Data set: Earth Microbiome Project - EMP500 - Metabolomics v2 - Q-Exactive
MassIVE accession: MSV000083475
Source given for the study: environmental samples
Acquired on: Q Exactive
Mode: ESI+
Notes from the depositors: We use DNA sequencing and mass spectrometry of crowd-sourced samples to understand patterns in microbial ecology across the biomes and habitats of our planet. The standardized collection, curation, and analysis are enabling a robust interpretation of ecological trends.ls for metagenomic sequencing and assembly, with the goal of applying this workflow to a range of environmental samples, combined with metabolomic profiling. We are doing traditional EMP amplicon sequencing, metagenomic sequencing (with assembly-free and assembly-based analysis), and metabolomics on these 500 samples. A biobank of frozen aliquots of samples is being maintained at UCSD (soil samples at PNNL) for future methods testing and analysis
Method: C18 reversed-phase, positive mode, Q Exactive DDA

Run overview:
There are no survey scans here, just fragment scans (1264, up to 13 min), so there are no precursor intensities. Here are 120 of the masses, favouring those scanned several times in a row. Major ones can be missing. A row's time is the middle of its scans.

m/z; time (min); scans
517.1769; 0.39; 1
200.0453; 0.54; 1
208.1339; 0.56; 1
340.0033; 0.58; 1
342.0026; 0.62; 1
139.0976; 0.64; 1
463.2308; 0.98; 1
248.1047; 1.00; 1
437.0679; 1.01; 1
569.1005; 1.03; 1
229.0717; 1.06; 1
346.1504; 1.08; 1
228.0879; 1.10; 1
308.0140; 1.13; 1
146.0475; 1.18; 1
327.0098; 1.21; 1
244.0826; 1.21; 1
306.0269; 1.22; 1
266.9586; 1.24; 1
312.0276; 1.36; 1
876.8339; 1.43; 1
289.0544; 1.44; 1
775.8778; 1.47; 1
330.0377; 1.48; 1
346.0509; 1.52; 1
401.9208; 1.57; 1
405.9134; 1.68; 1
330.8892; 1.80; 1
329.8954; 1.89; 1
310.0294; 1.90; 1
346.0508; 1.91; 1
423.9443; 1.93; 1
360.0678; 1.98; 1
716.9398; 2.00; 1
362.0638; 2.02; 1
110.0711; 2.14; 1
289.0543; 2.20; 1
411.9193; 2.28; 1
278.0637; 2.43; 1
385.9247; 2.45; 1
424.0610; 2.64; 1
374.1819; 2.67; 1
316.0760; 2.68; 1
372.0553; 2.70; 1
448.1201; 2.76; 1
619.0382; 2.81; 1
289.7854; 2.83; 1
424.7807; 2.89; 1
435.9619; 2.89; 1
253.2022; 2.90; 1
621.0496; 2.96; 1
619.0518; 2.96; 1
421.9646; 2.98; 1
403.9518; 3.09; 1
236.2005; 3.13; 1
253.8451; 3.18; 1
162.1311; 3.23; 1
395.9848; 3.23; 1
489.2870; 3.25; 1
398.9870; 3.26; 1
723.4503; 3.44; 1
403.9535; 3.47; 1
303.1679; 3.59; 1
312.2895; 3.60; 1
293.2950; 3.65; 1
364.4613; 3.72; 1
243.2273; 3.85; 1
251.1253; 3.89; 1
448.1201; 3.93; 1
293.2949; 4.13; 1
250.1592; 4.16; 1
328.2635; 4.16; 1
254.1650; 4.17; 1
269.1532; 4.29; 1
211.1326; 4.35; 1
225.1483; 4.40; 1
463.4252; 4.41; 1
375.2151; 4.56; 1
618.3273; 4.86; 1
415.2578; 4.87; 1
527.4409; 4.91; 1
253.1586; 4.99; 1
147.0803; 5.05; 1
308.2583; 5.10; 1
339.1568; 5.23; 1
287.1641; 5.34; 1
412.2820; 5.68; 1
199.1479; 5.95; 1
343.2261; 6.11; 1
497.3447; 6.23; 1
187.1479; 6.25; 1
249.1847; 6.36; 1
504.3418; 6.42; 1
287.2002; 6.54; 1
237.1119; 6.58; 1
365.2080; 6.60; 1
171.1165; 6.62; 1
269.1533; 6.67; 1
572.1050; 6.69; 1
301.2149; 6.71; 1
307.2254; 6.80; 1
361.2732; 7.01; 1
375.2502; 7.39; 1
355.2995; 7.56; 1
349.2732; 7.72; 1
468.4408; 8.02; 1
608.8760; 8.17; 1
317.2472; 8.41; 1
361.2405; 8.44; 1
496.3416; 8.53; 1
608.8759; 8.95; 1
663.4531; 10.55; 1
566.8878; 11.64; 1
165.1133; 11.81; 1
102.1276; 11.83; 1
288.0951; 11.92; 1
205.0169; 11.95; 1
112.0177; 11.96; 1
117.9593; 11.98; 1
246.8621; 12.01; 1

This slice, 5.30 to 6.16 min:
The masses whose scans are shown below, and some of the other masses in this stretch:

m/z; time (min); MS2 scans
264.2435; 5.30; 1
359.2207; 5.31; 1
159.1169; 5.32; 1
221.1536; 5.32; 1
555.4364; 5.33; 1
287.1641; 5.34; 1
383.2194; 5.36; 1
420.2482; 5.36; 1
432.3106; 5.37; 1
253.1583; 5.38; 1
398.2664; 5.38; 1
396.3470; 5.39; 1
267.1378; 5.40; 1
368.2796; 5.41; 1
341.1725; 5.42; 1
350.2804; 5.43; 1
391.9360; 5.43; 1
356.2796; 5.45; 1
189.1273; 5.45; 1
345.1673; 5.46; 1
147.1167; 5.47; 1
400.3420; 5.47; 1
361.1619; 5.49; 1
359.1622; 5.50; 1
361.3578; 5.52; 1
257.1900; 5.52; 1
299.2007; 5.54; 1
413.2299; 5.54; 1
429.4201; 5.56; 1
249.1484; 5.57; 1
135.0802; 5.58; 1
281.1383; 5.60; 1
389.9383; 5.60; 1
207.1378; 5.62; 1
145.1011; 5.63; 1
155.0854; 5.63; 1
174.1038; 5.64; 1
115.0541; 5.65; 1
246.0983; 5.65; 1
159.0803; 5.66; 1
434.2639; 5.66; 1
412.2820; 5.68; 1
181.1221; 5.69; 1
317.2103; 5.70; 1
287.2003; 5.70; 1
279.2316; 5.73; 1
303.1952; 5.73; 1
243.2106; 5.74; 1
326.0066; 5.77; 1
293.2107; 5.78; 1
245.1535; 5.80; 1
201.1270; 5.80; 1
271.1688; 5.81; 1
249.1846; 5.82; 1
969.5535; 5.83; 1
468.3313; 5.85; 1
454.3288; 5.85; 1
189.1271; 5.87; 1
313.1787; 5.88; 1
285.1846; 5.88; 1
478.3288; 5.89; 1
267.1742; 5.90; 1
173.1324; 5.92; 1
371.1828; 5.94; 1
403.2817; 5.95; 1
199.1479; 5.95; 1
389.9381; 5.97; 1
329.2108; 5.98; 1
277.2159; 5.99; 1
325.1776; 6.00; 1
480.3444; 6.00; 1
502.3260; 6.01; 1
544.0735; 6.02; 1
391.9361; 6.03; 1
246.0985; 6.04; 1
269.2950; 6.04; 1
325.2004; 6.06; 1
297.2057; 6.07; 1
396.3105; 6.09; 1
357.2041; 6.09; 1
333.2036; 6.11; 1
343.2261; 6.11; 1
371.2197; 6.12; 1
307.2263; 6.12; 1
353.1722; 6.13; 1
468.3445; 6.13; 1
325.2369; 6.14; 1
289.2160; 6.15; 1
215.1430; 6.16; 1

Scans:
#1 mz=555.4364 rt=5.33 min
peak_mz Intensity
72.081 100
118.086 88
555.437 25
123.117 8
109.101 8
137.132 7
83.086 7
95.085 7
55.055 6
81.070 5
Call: Formula candidates: C31H59N2O6+ 0.83. Under C31H59N2O6+: peaks explained: 137.132 C10H17+, 123.117 C9H15+, 118.086 C5H12NO2+, 109.101 C8H13+, 95.085 C7H11+, 83.086 C6H11+, 81.070 C6H9+, 72.081 C4H10N+, 55.055 C4H7+.

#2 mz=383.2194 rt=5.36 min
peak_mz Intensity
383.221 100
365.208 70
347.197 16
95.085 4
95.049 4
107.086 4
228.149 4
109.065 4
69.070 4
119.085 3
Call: [M+Na]+ of C22H32O4; best candidate, uncertain: Iloprost, CC#CCC(C)C(O)C=CC1C(O)CC2CC(=CCCCC(=O)O)CC21.
Peak assignments: 383.221 = C22H32NaO4+ (precursor) | 365.208 = C22H30NaO3+ | 119.085 = C9H11+ | 109.065 = C7H9O+ | 107.086 = C8H11+ | 95.085 = C7H11+ | 95.049 = C6H7O+ | 69.070 = C5H9+
Candidates for C22H32O4 [M+Na]+, with the chance of each: Iloprost, CC#CCC(C)C(O)C=CC1C(O)CC2CC(=CCCCC(=O)O)CC21: 65% | O=C(O)CCCC=C1CC2CC(O)C(C#CC(O)C3CCCCC3)C2C1: 11% | CC#CCC(C)CC=C(O)C1C(O)CC2C=C(CCCCC(=O)O)CC21: 4% | O=C(O)CCCC=C1CC2C1CCC(O)C2C#CCC1(O)CCCCC1: 4% | not listed: 16%

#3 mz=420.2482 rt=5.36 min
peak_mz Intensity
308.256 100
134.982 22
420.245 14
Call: A weak lead: SPBP 18:0;O3, C18H40NO6P, [M+Na]+. Another ion of the same compound would help confirm this.
Peak assignments: 420.245 = C18H40NNaO6P+ (precursor) | 308.256 = C17H35NNaO2+ | 134.982 = CH5NaO4P+

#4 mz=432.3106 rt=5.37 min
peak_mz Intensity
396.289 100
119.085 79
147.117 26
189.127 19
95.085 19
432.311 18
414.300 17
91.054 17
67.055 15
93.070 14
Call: Ion formula C26H42NO4+; adduct and structure open.
Peak assignments: 432.311 = C26H42NO4+ (precursor) | 414.300 = C26H40NO3+ | 396.289 = C26H38NO2+ | 189.127 = C13H17O+ | 147.117 = C11H15+ | 119.085 = C9H11+ | 95.085 = C7H11+ | 93.070 = C7H9+ | 91.054 = C7H7+ | 67.055 = C5H7+

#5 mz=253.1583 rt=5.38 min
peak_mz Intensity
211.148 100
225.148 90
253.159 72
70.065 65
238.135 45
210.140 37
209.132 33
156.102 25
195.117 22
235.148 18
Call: Losses from the precursor: H2O to 235.148, C2H2O to 211.148.

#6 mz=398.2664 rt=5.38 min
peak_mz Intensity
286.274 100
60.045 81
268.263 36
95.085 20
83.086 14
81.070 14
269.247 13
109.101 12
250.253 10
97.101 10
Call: Appears at about the same time as scan 3, and the two masses fit one molecule, C18H40NO6P, as [M+Na]+ there and [M+H]+ here. Probably SPBP 18:0;O3, C18H40NO6P, as [M+H]+. A better scan would help confirm this.
Peak assignments: 286.274 = C17H36NO2+ | 269.247 = C17H33O2+ | 268.263 = C17H34NO+ | 250.253 = C17H32N+ | 109.101 = C8H13+ | 97.101 = C7H13+ | 95.085 = C7H11+ | 83.086 = C6H11+ | 81.070 = C6H9+ | 60.045 = C2H6NO+

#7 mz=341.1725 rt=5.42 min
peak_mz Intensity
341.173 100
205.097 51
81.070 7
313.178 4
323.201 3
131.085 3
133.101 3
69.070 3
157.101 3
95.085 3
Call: Ion formula probably C19H26NaO4+. Another ion of the same compound would help confirm this.

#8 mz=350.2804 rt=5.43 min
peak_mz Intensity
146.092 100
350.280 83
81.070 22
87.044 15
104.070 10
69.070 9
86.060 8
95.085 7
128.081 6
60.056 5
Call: By mass alone: 146.092 C5H12N3O2+, 128.081 C5H10N3O+, 104.070 C4H10NO2+, 95.085 C7H11+, 87.044 C4H7O2+, 86.060 C4H8NO+, 81.070 C6H9+, 69.070 C5H9+. Formula candidates: C20H36N3O2+ 0.23.

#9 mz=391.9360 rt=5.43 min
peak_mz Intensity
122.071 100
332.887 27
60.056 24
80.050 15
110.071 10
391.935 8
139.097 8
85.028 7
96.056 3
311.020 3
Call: By mass alone: 139.097 C6H11N4+, 122.071 C6H8N3+, 110.071 C5H8N3+, 85.028 C4H5O2+, 80.050 C5H6N+.

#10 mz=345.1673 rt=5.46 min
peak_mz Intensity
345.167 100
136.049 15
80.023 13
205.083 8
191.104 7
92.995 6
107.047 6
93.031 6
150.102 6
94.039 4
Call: Likely formula C18H26O5 ([M+Na]+, ion C18H26NaO5+).
Peak assignments: 345.167 = C18H26NaO5+ (precursor) | 205.083 = C10H14NaO3+ | 191.104 = C10H16NaO2+ | 107.047 = C5H8NaO+ | 93.031 = C4H6NaO+ | 92.995 = C3H2NaO2+

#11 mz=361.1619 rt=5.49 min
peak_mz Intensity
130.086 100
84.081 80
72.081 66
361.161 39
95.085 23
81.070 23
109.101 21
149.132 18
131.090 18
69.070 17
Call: By mass alone: 149.132 C11H17+, 130.086 C6H12NO2+, 109.101 C8H13+, 95.085 C7H11+, 84.081 C5H10N+, 81.070 C6H9+, 72.081 C4H10N+, 69.070 C5H9+. Commonly read as 84.081 (lysine or pipecolate immonium), though other structures fit.

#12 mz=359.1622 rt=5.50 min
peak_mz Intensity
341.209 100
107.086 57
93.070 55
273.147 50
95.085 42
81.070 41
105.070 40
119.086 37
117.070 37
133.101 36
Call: By mass alone: 133.101 C10H13+, 119.086 C9H11+, 117.070 C9H9+, 107.086 C8H11+, 105.070 C8H9+, 95.085 C7H11+, 93.070 C7H9+, 81.070 C6H9+.

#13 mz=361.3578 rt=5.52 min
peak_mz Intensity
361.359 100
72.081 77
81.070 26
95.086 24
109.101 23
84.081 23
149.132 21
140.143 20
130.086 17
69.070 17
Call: Likely formula C24H44N2 ([M+H]+, ion C24H45N2+).
Peak assignments: 361.359 = C24H45N2+ (precursor) | 149.132 = C11H17+ | 140.143 = C9H18N+ | 109.101 = C8H13+ | 95.086 = C7H11+ | 84.081 = C5H10N+ | 81.070 = C6H9+ | 72.081 = C4H10N+ | 69.070 = C5H9+

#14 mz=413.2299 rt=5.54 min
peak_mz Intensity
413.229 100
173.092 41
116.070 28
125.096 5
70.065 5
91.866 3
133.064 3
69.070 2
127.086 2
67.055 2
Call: By mass alone: 173.092 C7H13N2O3+, 127.086 C6H11N2O+, 125.096 C8H13O+, 116.070 C5H10NO2+, 70.065 C4H8N+, 69.070 C5H9+.

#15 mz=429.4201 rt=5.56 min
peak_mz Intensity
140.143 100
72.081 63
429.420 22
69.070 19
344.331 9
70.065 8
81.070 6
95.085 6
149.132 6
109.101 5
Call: [M+H]+ of C29H52N2, probably CC(C)=CCNCCCCN(CC=C(C)C)CC1C(C)=CCC2C(C)(C)CCCC12C.
Peak assignments: 429.420 = C29H53N2+ (precursor) | 344.331 = C24H42N+ from *CCCCN(CC=C(C)C)CC1C(C)=CCC2C(C)(C)CCCC12C | 149.132 = C11H17+ | 140.143 = C9H18N+ from *CCCCNCC=C(C)C | 109.101 = C8H13+ | 95.085 = C7H11+ | 81.070 = C6H9+ | 72.081 = C4H10N+ | 70.065 = C4H8N+ | 69.070 = C5H9+ from *CC=C(C)C
Candidates for C29H52N2 [M+H]+, with the chance of each: CC(C)=CCNCCCCN(CC=C(C)C)CC1C(C)=CCC2C(C)(C)CCCC12C: 71% | not listed: 29%

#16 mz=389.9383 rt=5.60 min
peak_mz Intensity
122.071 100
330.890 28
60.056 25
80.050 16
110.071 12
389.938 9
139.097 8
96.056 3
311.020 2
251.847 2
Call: By mass alone: 139.097 C6H11N4+, 122.071 C6H8N3+, 110.071 C5H8N3+, 80.050 C5H6N+. Formula candidates: C11H9BrN3O6S+ 0.09.

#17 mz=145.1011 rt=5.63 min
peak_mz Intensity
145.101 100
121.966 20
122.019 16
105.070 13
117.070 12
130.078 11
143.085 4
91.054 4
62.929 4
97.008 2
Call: Ion formula C11H13+; adduct and structure open. A better scan would help confirm this.

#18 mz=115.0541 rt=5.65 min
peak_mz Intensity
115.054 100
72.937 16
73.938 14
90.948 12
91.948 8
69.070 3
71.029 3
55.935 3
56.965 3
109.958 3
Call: Ion formula probably C9H7+. May be an in-source fragment.

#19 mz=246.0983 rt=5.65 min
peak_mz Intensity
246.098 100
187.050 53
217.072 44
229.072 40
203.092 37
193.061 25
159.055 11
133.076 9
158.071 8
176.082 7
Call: [M+H]+ of C11H11N5O2; a weak lead is N=C1NC(=O)C(=C2CCNC(=O)c3[nH]ccc32)N1 or something close to it.
Peak assignments: 246.098 = C11H12N5O2+ (precursor) | 229.072 = C11H9N4O2+ | 217.072 = C10H9N4O2+ | 203.092 = C10H11N4O+ | 187.050 = C10H7N2O2+ | 176.082 = C9H10N3O+ | 159.055 = C9H7N2O+ | 158.071 = C9H8N3+ | 133.076 = C8H9N2+
Candidates for C11H11N5O2 [M+H]+, with the chance of each: N=C1NC(=O)C(=C2CCNC(=O)c3[nH]ccc32)N1: 36% | NC1=NC(=C2CNC(=O)c3[nH]ccc3C2)C(=O)N1: 6% | not listed: 58%

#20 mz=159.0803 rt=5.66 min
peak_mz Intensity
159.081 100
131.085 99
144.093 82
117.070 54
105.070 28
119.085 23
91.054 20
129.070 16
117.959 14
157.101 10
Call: Ion formula C11H11O+; adduct and structure open.
Peak assignments: 159.081 = C11H11O+ (precursor) | 131.085 = C10H11+ | 129.070 = C10H9+ | 117.070 = C9H9+ | 105.070 = C8H9+ | 91.054 = C7H7+

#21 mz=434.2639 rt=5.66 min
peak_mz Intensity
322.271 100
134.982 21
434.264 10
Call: Probably LPE O-14:0, C19H42NO6P, as [M+Na]+. Another ion of the same compound would help confirm this.
Peak assignments: 434.264 = C19H42NNaO6P+ (precursor) | 322.271 = C18H37NNaO2+ | 134.982 = CH5NaO4P+

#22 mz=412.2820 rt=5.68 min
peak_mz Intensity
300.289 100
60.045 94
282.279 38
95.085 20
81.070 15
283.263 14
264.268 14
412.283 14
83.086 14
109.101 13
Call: Appears at about the same time as scan 21, and together they fit one molecule, C19H42NO6P, as [M+Na]+ there and [M+H]+ here. A weak lead: LPE O-14:0, C19H42NO6P, [M+H]+. A better scan would help confirm this.
Peak assignments: 412.283 = C19H43NO6P+ (precursor) | 300.289 = C18H38NO2+ | 283.263 = C18H35O2+ | 282.279 = C18H36NO+ | 264.268 = C18H34N+ | 109.101 = C8H13+ | 95.085 = C7H11+ | 83.086 = C6H11+ | 81.070 = C6H9+ | 60.045 = C2H6NO+

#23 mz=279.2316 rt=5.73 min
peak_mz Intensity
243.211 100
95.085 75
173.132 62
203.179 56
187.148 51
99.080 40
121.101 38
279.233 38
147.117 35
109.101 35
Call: Losses from the precursor: 2 H2O to 243.211. By mass alone: 147.117 C11H15+, 121.101 C9H13+, 109.101 C8H13+, 99.080 C6H11O+, 95.085 C7H11+.

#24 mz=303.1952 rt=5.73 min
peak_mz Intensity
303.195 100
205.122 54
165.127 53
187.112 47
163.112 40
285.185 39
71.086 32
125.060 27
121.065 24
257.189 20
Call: Losses from the precursor: H2O to 285.185, CH2O2 to 257.189. By mass alone: 165.127 C11H17O+, 163.112 C11H15O+, 125.060 C7H9O2+, 121.065 C8H9O+, 71.086 C5H11+.

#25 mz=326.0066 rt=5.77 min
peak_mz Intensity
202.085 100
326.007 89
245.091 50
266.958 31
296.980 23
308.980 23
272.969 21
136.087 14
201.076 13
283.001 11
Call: Losses from the precursor: NH3 to 308.980, HNCO to 283.001.

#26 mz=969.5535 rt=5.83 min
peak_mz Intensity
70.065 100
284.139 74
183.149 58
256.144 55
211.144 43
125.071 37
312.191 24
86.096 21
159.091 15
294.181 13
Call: By mass alone: 159.091 C10H11N2+, 125.071 C6H9N2O+, 86.096 C5H12N+, 70.065 C4H8N+. Commonly read as 159.091 (tryptophan immonium), 86.096 (leucine or isoleucine immonium), 70.065 (proline immonium), though other structures fit.

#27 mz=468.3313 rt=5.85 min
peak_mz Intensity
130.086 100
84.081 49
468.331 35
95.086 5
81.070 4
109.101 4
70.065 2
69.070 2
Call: Ion formula probably C26H46NO6+.
Peak assignments: 468.331 = C26H46NO6+ (precursor) | 130.086 = C6H12NO2+ | 95.086 = C7H11+ | 84.081 = C5H10N+ | 81.070 = C6H9+

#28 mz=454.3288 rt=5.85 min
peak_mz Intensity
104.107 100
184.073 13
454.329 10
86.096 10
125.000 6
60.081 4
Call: Probably LPC O-14:0, C22H48NO6P, as [M+H]+.
Peak assignments: 454.329 = C22H49NO6P+ (precursor) | 184.073 = C5H15NO4P+ | 125.000 = C2H6O4P+ | 104.107 = C5H14NO+ | 86.096 = C5H12N+

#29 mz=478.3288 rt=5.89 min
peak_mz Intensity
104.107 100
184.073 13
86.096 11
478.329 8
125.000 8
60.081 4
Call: Probably LPC O-16:2, C24H48NO6P, as [M+H]+.
Peak assignments: 478.329 = C24H49NO6P+ (precursor) | 184.073 = C5H15NO4P+ | 125.000 = C2H6O4P+ | 104.107 = C5H14NO+ | 86.096 = C5H12N+

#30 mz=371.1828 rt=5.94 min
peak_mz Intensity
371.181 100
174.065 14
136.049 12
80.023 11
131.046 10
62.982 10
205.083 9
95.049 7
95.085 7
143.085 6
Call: Ion formula probably C20H28NaO5+.
Peak assignments: 371.181 = C20H28NaO5+ (precursor) | 205.083 = C10H14NaO3+ | 174.065 = C9H11NaO2+• | 143.085 = C11H11+ | 131.046 = C7H8NaO+ | 95.085 = C7H11+ | 95.049 = C6H7O+

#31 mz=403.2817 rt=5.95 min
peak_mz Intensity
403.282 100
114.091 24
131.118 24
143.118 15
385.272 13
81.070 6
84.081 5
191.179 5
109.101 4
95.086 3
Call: Losses from the precursor: H2O to 385.272. By mass alone: 143.118 C7H15N2O+, 131.118 C6H15N2O+, 114.091 C6H12NO+, 109.101 C8H13+, 95.086 C7H11+, 84.081 C5H10N+, 81.070 C6H9+. Commonly read as 84.081 (lysine or pipecolate immonium), though other structures fit. Formula candidates: C21H35N6O2+ 0.09.

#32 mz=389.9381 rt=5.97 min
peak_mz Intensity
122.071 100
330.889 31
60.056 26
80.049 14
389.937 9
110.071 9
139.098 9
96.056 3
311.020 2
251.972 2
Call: By mass alone: 139.098 C6H11N4+, 122.071 C6H8N3+, 110.071 C5H8N3+, 80.049 C5H6N+.

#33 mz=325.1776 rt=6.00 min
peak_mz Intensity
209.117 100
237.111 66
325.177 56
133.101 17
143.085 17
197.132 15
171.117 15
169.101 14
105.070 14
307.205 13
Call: Likely formula C19H26O3 ([M+Na]+, ion C19H26NaO3+). Another ion of the same compound would help confirm this.
Peak assignments: 325.177 = C19H26NaO3+ (precursor) | 209.117 = C12H17O3+ | 197.132 = C15H17+ | 171.117 = C13H15+ | 169.101 = C13H13+ | 143.085 = C11H11+ | 133.101 = C10H13+ | 105.070 = C8H9+

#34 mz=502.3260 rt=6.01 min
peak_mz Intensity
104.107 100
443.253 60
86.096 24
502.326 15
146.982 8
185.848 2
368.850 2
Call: Likely formula C24H50NO6P ([M+Na]+, ion C24H50NNaO6P+).
Peak assignments: 502.326 = C24H50NNaO6P+ (precursor) | 443.253 = C21H41NaO6P+ | 146.982 = C2H5NaO4P+ | 104.107 = C5H14NO+ | 86.096 = C5H12N+

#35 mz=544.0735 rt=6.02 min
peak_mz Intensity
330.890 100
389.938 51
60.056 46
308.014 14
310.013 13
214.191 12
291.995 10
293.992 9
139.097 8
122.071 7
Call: By mass alone: 139.097 C6H11N4+, 122.071 C6H8N3+.

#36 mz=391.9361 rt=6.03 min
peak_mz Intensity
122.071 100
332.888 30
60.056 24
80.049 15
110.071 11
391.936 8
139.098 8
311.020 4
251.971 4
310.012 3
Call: By mass alone: 139.098 C6H11N4+, 122.071 C6H8N3+, 110.071 C5H8N3+, 80.049 C5H6N+.

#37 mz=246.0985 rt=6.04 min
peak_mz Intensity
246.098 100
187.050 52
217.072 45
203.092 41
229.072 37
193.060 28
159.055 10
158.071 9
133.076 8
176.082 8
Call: [M+H]+ of C11H11N5O2; a weak lead is N=C1NC(=O)C(=C2CCNC(=O)c3[nH]ccc32)N1 or something close to it.
Peak assignments: 246.098 = C11H12N5O2+ (precursor) | 229.072 = C11H9N4O2+ | 217.072 = C10H9N4O2+ | 203.092 = C10H11N4O+ | 187.050 = C10H7N2O2+ | 176.082 = C9H10N3O+ | 159.055 = C9H7N2O+ | 158.071 = C9H8N3+ | 133.076 = C8H9N2+
Candidates for C11H11N5O2 [M+H]+, with the chance of each: N=C1NC(=O)C(=C2CCNC(=O)c3[nH]ccc32)N1: 36% | NC1=NC(=C2CNC(=O)c3[nH]ccc3C2)C(=O)N1: 6% | not listed: 58%

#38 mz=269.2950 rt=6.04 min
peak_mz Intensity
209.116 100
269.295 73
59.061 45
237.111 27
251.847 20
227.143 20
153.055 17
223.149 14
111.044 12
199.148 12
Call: Ion formula probably C17H37N2+. Another ion of the same compound would help confirm this.

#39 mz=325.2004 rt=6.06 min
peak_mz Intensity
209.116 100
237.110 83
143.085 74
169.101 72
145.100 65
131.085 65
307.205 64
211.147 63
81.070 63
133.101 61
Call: Ion formula probably C18H29O5+.
Peak assignments: 211.147 = C16H19+ | 209.116 = C12H17O3+ | 169.101 = C13H13+ | 145.100 = C11H13+ | 143.085 = C11H11+ | 133.101 = C10H13+ | 131.085 = C10H11+ | 81.070 = C6H9+
Candidates for C18H28O5 [M+H]+, with the chance of each: CC1C=CC2=CCCC(O)C2C1CCC(O)CC(O)CC(=O)O: 19% | not listed: 81%

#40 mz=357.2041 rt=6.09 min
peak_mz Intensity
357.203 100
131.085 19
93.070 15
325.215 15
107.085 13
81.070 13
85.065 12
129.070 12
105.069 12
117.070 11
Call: Ion formula probably C20H30NaO4+.
Peak assignments: 357.203 = C20H30NaO4+ (precursor) | 131.085 = C10H11+ | 129.070 = C10H9+ | 117.070 = C9H9+ | 107.085 = C8H11+ | 105.069 = C8H9+ | 93.070 = C7H9+ | 85.065 = C5H9O+ | 81.070 = C6H9+

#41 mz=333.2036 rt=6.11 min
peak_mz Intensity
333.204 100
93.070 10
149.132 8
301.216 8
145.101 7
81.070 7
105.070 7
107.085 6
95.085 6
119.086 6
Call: Ion formula C18H30NaO4+; adduct and structure open. Another ion of the same compound would help confirm this.
Peak assignments: 333.204 = C18H30NaO4+ (precursor) | 149.132 = C11H17+ | 145.101 = C11H13+ | 119.086 = C9H11+ | 107.085 = C8H11+ | 105.070 = C8H9+ | 95.085 = C7H11+ | 93.070 = C7H9+ | 81.070 = C6H9+

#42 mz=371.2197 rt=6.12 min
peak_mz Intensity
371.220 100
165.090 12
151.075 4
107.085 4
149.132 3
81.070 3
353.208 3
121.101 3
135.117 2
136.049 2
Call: Likely formula C21H32O4 ([M+Na]+, ion C21H32NaO4+). Another ion of the same compound would help confirm this.
Peak assignments: 371.220 = C21H32NaO4+ (precursor) | 353.208 = C21H30NaO3+ | 165.090 = C10H13O2+ | 151.075 = C9H11O2+ | 149.132 = C11H17+ | 135.117 = C10H15+ | 121.101 = C9H13+ | 107.085 = C8H11+ | 81.070 = C6H9+

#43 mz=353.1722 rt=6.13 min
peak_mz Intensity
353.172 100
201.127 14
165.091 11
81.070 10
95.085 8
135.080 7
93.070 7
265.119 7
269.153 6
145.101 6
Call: Ion formula probably C20H26NaO4+.
Peak assignments: 353.172 = C20H26NaO4+ (precursor) | 269.153 = C18H21O2+ | 265.119 = C16H18NaO2+ | 201.127 = C14H17O+ | 165.091 = C10H13O2+ | 145.101 = C11H13+ | 135.080 = C9H11O+ | 95.085 = C7H11+ | 93.070 = C7H9+ | 81.070 = C6H9+

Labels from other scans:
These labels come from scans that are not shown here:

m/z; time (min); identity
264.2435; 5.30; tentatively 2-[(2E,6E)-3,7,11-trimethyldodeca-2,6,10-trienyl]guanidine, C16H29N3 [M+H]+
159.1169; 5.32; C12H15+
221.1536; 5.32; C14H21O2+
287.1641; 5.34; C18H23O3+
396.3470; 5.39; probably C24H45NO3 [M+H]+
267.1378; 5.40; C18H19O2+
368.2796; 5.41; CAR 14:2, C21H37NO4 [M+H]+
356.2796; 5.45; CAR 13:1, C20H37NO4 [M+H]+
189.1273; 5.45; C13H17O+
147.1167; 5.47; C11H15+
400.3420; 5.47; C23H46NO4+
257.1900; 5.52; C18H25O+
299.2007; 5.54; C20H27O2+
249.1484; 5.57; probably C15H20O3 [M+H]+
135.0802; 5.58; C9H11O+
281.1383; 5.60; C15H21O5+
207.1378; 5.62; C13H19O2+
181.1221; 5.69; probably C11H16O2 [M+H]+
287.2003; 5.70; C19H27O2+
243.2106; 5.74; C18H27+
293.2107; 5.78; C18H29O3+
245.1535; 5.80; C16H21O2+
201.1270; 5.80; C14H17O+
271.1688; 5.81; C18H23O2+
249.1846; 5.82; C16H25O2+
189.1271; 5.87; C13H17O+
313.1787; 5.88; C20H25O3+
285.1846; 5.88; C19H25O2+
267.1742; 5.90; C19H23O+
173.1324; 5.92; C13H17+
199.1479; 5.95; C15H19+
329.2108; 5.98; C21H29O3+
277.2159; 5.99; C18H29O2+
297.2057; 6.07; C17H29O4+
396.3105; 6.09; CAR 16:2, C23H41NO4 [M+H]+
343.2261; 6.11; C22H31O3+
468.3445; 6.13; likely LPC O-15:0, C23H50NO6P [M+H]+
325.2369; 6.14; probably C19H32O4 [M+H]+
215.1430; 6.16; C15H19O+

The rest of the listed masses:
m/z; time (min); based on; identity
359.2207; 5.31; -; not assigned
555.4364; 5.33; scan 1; not assigned
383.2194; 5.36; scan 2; tentatively Iloprost, C22H32O4 [M+Na]+
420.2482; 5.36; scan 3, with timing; probably [M+Na]+ of the molecule that gives 398.2664 (likely SPBP 18:0;O3)
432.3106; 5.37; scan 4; C26H42NO4+
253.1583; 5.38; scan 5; not assigned
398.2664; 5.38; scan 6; likely SPBP 18:0;O3, C18H40NO6P [M+H]+
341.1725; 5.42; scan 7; tentatively C19H26NaO4+
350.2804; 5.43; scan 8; not assigned
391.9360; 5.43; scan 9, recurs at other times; not assigned (perhaps background, or a peak's tail)
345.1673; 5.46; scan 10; probably C18H26O5 [M+Na]+
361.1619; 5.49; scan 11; not assigned
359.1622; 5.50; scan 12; not assigned
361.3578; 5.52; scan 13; probably C24H44N2 [M+H]+
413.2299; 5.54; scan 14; not assigned
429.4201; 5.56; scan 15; likely CC(C)=CCNCCCCN(CC=C(C)C)CC1C(C)=CCC2C(C)(C)CCCC12C, C29H52N2 [M+H]+
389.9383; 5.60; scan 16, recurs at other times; not assigned (perhaps background, or a peak's tail)
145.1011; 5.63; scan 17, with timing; probably [M+H-2H2O]+ of the molecule that gives 181.1221 (C11H16O2)
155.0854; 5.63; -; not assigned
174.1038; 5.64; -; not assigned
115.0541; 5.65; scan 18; tentatively C9H7+
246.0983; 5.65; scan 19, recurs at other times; tentatively N=C1NC(=O)C(=C2CCNC(=O)c3[nH]ccc32)N1 or an isomer, C11H11N5O2 [M+H]+ (perhaps background, or a peak's tail)
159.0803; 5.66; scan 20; C11H11O+
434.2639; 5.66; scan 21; likely LPE O-14:0, C19H42NO6P [M+Na]+
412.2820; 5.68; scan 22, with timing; probably [M+H]+ of the molecule that gives 434.2639 (likely LPE O-14:0)
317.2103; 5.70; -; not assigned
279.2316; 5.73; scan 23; not assigned
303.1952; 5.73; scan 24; not assigned
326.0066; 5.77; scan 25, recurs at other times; not assigned (perhaps background, or a peak's tail)
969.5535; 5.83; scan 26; not assigned
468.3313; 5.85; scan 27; tentatively C26H46NO6+
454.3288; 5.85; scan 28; likely LPC O-14:0, C22H48NO6P [M+H]+
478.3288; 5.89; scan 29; likely LPC O-16:2, C24H48NO6P [M+H]+
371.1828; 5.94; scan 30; tentatively C20H28NaO5+
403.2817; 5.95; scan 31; not assigned
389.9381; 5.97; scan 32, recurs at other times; not assigned (perhaps background, or a peak's tail)
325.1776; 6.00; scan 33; probably C19H26O3 [M+Na]+
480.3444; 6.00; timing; probably [M+H]+ of the molecule that gives 502.3260 (C24H50NO6P)
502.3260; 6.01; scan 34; probably C24H50NO6P [M+Na]+
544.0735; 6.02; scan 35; not assigned
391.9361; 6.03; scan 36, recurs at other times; not assigned (perhaps background, or a peak's tail)
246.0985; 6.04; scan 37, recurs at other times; tentatively N=C1NC(=O)C(=C2CCNC(=O)c3[nH]ccc32)N1 or an isomer, C11H11N5O2 [M+H]+ (perhaps background, or a peak's tail)
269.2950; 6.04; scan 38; tentatively C17H37N2+
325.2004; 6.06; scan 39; tentatively C18H29O5+
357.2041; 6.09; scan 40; tentatively C20H30NaO4+
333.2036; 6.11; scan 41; probably C18H30NaO4+
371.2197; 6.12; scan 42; probably C21H32O4 [M+Na]+
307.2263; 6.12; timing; probably [M+H-H2O]+ of the molecule that gives 325.2369 (C19H32O4)
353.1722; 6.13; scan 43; tentatively C20H26NaO4+
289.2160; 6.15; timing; probably [M+H-2H2O]+ of the molecule that gives 325.2369 (C19H32O4)

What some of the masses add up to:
- At 5.38 min, 2 masses probably come from one molecule, likely SPBP 18:0;O3 (C18H40NO6P): 398.2664 [M+H]+ and 420.2482 [M+Na]+.
- At 5.66 min, 2 masses probably come from one molecule, likely LPE O-14:0 (C19H42NO6P): 434.2639 [M+Na]+ and 412.2820 [M+H]+.
- At 5.69 min, 2 masses probably come from one molecule, C11H16O2: 181.1221 [M+H]+ and 145.1011 [M+H-2H2O]+.
- At 6.01 min, 2 masses probably come from one molecule, C24H50NO6P: 502.3260 [M+Na]+ and 480.3444 [M+H]+.
- At 6.14 min, 3 masses probably come from one molecule, C19H32O4: 325.2369 [M+H]+, 307.2263 [M+H-H2O]+ and 289.2160 [M+H-2H2O]+.